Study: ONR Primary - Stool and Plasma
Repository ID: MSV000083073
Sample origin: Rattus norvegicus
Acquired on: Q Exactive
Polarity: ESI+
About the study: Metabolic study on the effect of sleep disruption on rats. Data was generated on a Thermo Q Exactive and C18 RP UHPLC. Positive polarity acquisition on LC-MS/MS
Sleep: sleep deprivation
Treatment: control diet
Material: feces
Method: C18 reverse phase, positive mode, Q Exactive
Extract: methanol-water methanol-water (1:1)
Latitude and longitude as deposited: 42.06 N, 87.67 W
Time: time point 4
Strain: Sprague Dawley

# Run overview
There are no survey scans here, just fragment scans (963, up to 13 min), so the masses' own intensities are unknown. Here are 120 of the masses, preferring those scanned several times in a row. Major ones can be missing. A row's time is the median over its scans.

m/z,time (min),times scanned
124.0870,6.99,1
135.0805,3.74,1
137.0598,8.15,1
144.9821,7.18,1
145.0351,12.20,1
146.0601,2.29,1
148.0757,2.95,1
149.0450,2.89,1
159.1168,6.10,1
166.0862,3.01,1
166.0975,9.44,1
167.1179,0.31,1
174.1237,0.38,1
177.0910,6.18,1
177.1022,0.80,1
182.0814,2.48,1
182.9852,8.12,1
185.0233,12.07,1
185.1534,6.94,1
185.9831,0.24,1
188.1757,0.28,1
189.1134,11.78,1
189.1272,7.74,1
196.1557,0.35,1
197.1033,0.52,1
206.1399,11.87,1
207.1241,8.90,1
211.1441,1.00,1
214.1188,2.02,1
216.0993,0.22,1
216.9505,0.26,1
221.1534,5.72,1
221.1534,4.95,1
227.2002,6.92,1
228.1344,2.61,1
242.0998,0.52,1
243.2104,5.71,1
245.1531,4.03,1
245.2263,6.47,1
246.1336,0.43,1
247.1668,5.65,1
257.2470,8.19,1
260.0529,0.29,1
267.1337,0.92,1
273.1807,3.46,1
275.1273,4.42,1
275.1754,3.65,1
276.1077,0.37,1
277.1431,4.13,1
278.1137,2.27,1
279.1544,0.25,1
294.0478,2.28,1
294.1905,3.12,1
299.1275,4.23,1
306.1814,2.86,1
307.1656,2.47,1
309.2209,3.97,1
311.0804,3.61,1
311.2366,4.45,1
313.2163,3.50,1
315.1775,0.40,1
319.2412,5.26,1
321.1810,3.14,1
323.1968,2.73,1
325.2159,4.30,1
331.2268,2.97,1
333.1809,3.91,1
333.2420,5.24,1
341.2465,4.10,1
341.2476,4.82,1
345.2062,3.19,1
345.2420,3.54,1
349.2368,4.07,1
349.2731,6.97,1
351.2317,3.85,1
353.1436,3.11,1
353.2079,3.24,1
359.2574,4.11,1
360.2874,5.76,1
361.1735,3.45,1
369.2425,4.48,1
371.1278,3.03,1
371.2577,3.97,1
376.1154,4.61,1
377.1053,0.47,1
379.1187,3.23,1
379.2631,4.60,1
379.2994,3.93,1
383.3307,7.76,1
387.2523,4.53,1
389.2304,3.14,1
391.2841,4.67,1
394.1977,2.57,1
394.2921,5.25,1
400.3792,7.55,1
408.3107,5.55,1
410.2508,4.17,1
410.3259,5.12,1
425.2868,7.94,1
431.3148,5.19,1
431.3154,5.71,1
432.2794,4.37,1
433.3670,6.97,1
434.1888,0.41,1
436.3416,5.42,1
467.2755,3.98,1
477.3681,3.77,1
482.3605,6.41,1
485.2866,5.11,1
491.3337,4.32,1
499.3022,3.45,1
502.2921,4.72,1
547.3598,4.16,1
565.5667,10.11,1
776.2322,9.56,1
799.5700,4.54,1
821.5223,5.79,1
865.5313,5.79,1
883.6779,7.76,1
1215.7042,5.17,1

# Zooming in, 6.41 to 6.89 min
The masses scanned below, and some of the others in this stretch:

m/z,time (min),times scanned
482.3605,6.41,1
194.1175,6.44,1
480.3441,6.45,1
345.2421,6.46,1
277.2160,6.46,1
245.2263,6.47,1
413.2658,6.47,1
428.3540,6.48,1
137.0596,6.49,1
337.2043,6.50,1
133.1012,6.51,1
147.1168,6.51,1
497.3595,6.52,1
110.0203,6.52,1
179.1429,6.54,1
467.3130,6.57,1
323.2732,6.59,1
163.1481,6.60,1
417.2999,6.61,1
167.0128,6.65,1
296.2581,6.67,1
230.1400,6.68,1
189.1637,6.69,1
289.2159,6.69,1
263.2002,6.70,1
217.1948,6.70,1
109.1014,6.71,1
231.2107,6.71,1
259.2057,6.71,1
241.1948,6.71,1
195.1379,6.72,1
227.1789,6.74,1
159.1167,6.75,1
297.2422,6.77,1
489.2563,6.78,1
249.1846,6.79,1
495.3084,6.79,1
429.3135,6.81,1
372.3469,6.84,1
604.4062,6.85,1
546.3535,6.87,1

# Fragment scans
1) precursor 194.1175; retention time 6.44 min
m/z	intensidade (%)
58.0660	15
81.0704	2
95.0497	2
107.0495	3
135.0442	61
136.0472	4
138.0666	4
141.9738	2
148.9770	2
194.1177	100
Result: [M]+ of C11H16NO2; best candidate, uncertain: (4-carboxyphenyl)methyl-trimethylazanium, C[N+](C)(C)Cc1ccc(C(=O)O)cc1.
Annotated peaks: 194.1177 = C11H16NO2+ precursor; 135.0442 = C8H7O2+; 107.0495 = C7H7O+; 95.0497 = C6H7O+; 81.0704 = C6H9+; 58.0660 = C3H8N+
Possible structures for C11H16NO2 [M]+ (probability): (4-carboxyphenyl)methyl-trimethylazanium, C[N+](C)(C)Cc1ccc(C(=O)O)cc1 (0.57); (3-carboxyphenyl)methyl-trimethylazanium, C[N+](C)(C)Cc1cccc(C(=O)O)c1 (0.06); other (0.37)

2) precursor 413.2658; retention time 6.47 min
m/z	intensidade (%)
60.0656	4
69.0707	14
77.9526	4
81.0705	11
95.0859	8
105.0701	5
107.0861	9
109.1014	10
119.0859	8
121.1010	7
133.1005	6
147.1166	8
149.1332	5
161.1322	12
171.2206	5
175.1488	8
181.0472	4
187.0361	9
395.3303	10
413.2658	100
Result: Ion C24H38NaO4+, likely [M+Na]+ of C24H38O4; structure open.
Annotated peaks: 413.2658 = C24H38NaO4+ precursor; 187.0361 = C9H8NaO3+; 181.0472 = C7H10NaO4+; 175.1488 = C13H19+; 161.1322 = C12H17+; 149.1332 = C11H17+; 147.1166 = C11H15+; 133.1005 = C10H13+; 121.1010 = C9H13+; 119.0859 = C9H11+; 109.1014 = C8H13+; 107.0861 = C8H11+; 105.0701 = C8H9+; 95.0859 = C7H11+; 81.0705 = C6H9+; 69.0707 = C5H9+

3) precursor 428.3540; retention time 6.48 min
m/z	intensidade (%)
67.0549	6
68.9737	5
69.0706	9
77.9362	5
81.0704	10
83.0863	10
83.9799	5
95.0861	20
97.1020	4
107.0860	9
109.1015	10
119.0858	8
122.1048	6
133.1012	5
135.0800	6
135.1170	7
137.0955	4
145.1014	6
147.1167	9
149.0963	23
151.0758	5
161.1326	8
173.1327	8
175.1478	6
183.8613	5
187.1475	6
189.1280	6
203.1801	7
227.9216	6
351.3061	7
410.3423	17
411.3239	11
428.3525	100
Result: Ion formula probably C28H46NO2+. This scan alone may not settle the call.
Annotated peaks: 428.3525 = C28H46NO2+ precursor; 410.3423 = C28H44NO+; 351.3061 = C26H39+; 203.1801 = C15H23+; 189.1280 = C13H17O+; 175.1478 = C13H19+; 173.1327 = C13H17+; 161.1326 = C12H17+; 151.0758 = C9H11O2+; 149.0963 = C10H13O+; 147.1167 = C11H15+; 145.1014 = C11H13+; 137.0955 = C9H13O+; 135.1170 = C10H15+; 135.0800 = C9H11O+; 133.1012 = C10H13+; 119.0858 = C9H11+; 109.1015 = C8H13+; 107.0860 = C8H11+; 97.1020 = C7H13+; 95.0861 = C7H11+; 83.0863 = C6H11+; 81.0704 = C6H9+; 69.0706 = C5H9+; 67.0549 = C5H7+

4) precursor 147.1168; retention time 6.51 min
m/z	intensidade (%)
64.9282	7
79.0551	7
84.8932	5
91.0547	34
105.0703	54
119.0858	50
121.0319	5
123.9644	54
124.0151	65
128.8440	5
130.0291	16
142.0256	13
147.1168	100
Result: Ion formula probably C11H15+.

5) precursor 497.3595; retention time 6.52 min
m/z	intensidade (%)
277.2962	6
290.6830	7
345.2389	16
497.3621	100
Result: Ion formula probably C30H50NaO4+. This scan alone may not settle the call.

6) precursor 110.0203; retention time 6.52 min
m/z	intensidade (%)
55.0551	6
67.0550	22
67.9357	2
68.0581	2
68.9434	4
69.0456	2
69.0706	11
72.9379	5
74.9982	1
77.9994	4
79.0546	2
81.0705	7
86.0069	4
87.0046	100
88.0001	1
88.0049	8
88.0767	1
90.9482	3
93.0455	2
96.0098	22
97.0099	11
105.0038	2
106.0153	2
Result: No annotation.

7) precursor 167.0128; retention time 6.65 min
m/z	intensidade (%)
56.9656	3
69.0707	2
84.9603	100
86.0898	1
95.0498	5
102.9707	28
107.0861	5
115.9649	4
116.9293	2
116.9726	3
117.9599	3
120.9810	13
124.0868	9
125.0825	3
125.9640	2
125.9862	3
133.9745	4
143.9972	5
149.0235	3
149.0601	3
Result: Likely inorganic or metal-containing ion.

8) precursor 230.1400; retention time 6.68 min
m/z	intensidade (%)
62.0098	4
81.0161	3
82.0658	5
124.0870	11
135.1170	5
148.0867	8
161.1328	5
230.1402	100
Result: Ion formula probably C12H16N5+. This scan alone may not settle the call.
Annotated peaks: 230.1402 = C12H16N5+ precursor; 148.0867 = C8H10N3+; 124.0870 = C6H10N3+; 82.0658 = C5H8N+

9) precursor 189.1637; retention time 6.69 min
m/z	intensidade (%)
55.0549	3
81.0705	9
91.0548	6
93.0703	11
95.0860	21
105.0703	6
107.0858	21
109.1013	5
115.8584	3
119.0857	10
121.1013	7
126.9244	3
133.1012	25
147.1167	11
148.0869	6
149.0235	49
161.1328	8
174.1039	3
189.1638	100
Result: Ion formula C14H21+; adduct and structure open.
Annotated peaks: 189.1638 = C14H21+ precursor; 161.1328 = C12H17+; 147.1167 = C11H15+; 133.1012 = C10H13+; 121.1013 = C9H13+; 119.0857 = C9H11+; 109.1013 = C8H13+; 107.0858 = C8H11+; 105.0703 = C8H9+; 95.0860 = C7H11+; 93.0703 = C7H9+; 91.0548 = C7H7+; 81.0705 = C6H9+; 55.0549 = C4H7+
Possible structures for C14H22O [M+H-H2O]+ (probability): C=C(C)C1CCC2(C)CCC(O)C=C2C1 (0.09); CC1(O)CCC2C=CCC3C(C21)C3(C)C (in silico) (0.03); CC1=CC2(C=CC(C)O2)C(C(C)C)CC1 (0.03); other (0.85)

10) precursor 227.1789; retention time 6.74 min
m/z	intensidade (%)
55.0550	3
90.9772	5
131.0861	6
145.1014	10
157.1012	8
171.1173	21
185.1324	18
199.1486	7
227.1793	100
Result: Ion formula C17H23+; adduct and structure open.
Annotated peaks: 227.1793 = C17H23+ precursor; 199.1486 = C15H19+; 185.1324 = C14H17+; 171.1173 = C13H15+; 157.1012 = C12H13+; 145.1014 = C11H13+; 131.0861 = C10H11+; 55.0550 = C4H7+

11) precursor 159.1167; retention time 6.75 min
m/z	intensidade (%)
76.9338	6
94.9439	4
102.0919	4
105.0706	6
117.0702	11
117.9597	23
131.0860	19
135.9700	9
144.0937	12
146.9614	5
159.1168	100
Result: Ion formula C12H15+; adduct and structure open. This scan alone may not settle the call.

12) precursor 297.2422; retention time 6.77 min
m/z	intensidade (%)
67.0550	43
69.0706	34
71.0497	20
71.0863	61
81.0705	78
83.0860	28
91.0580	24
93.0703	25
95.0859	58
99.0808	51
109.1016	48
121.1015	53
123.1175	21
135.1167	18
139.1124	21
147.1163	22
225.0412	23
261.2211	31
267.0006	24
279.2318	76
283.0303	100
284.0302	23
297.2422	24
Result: Ion formula C18H33O3+; adduct and structure open. This scan alone may not settle the call.
Annotated peaks: 297.2422 = C18H33O3+ precursor; 279.2318 = C18H31O2+; 261.2211 = C18H29O+; 147.1163 = C11H15+; 139.1124 = C9H15O+; 135.1167 = C10H15+; 123.1175 = C9H15+; 121.1015 = C9H13+; 109.1016 = C8H13+; 99.0808 = C6H11O+; 95.0859 = C7H11+; 93.0703 = C7H9+; 83.0860 = C6H11+; 81.0705 = C6H9+; 71.0863 = C5H11+; 71.0497 = C4H7O+; 69.0706 = C5H9+; 67.0550 = C5H7+

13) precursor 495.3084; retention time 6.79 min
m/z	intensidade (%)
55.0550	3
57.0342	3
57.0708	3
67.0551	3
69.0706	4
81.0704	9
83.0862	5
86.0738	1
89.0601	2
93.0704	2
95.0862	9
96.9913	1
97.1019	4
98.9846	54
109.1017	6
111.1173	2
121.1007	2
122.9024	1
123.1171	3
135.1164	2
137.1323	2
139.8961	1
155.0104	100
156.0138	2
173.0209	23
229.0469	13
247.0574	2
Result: Ion C24H48O8P+, likely [M+H]+ of C24H47O8P; structure open. Likely class: Glycerophospholipids.
Annotated peaks: 229.0469 = C6H14O7P+; 173.0209 = C3H10O6P+; 155.0104 = C3H8O5P+; 109.1017 = C8H13+; 98.9846 = H4O4P+; 97.1019 = C7H13+; 95.0862 = C7H11+; 83.0862 = C6H11+; 81.0704 = C6H9+

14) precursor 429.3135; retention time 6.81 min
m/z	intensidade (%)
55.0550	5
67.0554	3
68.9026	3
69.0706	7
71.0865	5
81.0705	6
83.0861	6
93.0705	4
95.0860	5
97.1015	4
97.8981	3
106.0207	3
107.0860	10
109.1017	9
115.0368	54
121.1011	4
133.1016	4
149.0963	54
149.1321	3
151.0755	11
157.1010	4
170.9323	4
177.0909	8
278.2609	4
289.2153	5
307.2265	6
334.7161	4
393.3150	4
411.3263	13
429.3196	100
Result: By mass alone: 157.1010 C12H13+, 149.0963 C10H13O+, 133.1016 C10H13+, 121.1011 C9H13+, 109.1017 C8H13+, 107.0860 C8H11+, 97.1015 C7H13+, 95.0860 C7H11+, 93.0705 C7H9+, 83.0861 C6H11+, 81.0705 C6H9+.

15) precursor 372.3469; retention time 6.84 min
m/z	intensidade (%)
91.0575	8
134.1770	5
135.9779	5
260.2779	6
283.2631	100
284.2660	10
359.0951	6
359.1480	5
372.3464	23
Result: Ion formula C22H46NO3+; adduct and structure open. This scan alone may not settle the call.
Annotated peaks: 372.3464 = C22H46NO3+ precursor; 283.2631 = C18H35O2+

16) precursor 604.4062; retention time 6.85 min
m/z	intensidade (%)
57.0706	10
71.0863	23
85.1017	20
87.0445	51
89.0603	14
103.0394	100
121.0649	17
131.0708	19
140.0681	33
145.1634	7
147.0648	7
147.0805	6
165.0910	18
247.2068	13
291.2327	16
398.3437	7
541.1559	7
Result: [M+NH4]+ of C31H54O10; best candidate, uncertain: CCCCCCCCCc1ccc(OCCOCCOCCOCCOCCOCCOCCOCC(=O)O)cc1.
Annotated peaks: 291.2327 = C19H31O2+; 247.2068 = C17H27O+; 165.0910 = C10H13O2+; 147.0805 = C10H11O+; 147.0648 = C6H11O4+; 131.0708 = C6H11O3+; 121.0649 = C8H9O+; 103.0394 = C4H7O3+; 89.0603 = C4H9O2+; 87.0445 = C4H7O2+; 85.1017 = C6H13+; 71.0863 = C5H11+; 57.0706 = C4H9+
Possible structures for C31H54O10 [M+NH4]+ (probability): CCCCCCCCCc1ccc(OCCOCCOCCOCCOCCOCCOCCOCC(=O)O)cc1 (0.50); CCC(C)CCC(CC)c1ccc(OCCOCCOCCOCCOCCOCCOCCOCC(=O)O)cc1 (0.07); other (0.43)

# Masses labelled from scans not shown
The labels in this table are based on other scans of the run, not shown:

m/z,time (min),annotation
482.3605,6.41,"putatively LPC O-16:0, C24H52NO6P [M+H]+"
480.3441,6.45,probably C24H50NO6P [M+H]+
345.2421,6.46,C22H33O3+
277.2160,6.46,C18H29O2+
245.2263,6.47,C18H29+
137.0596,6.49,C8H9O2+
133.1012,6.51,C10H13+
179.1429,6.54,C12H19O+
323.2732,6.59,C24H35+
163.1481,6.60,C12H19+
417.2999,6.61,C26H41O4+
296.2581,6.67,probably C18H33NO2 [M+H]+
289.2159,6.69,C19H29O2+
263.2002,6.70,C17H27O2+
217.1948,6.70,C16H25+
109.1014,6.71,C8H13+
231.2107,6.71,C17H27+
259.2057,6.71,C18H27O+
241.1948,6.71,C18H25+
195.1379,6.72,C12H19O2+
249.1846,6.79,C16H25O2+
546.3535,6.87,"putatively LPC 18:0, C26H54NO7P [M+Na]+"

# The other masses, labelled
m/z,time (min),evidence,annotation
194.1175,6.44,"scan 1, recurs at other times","tentatively (4-carboxyphenyl)methyl-trimethylazanium, C11H16NO2 [M]+, usually a lab contaminant (perhaps background, or a peak's tail)"
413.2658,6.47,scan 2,probably C24H38O4 [M+Na]+
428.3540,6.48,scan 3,tentatively C28H46NO2+
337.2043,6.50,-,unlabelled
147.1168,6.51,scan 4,tentatively C11H15+
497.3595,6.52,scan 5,tentatively C30H50NaO4+
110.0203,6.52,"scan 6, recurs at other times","unlabelled (perhaps background, or a peak's tail)"
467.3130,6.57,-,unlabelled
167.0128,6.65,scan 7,probably an inorganic or metal-containing ion
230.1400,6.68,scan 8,tentatively C12H16N5+
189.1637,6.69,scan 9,C14H21+
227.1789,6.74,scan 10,C17H23+
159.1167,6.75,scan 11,probably C12H15+
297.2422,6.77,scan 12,probably C18H33O3+
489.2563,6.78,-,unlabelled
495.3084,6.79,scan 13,probably C24H47O8P [M+H]+
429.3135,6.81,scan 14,unlabelled
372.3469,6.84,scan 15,probably C22H46NO3+
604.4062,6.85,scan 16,"tentatively CCCCCCCCCc1ccc(OCCOCCOCCOCCOCCOCCOCCOCC(=O)O)cc1, C31H54O10 [M+NH4]+, usually a lab contaminant"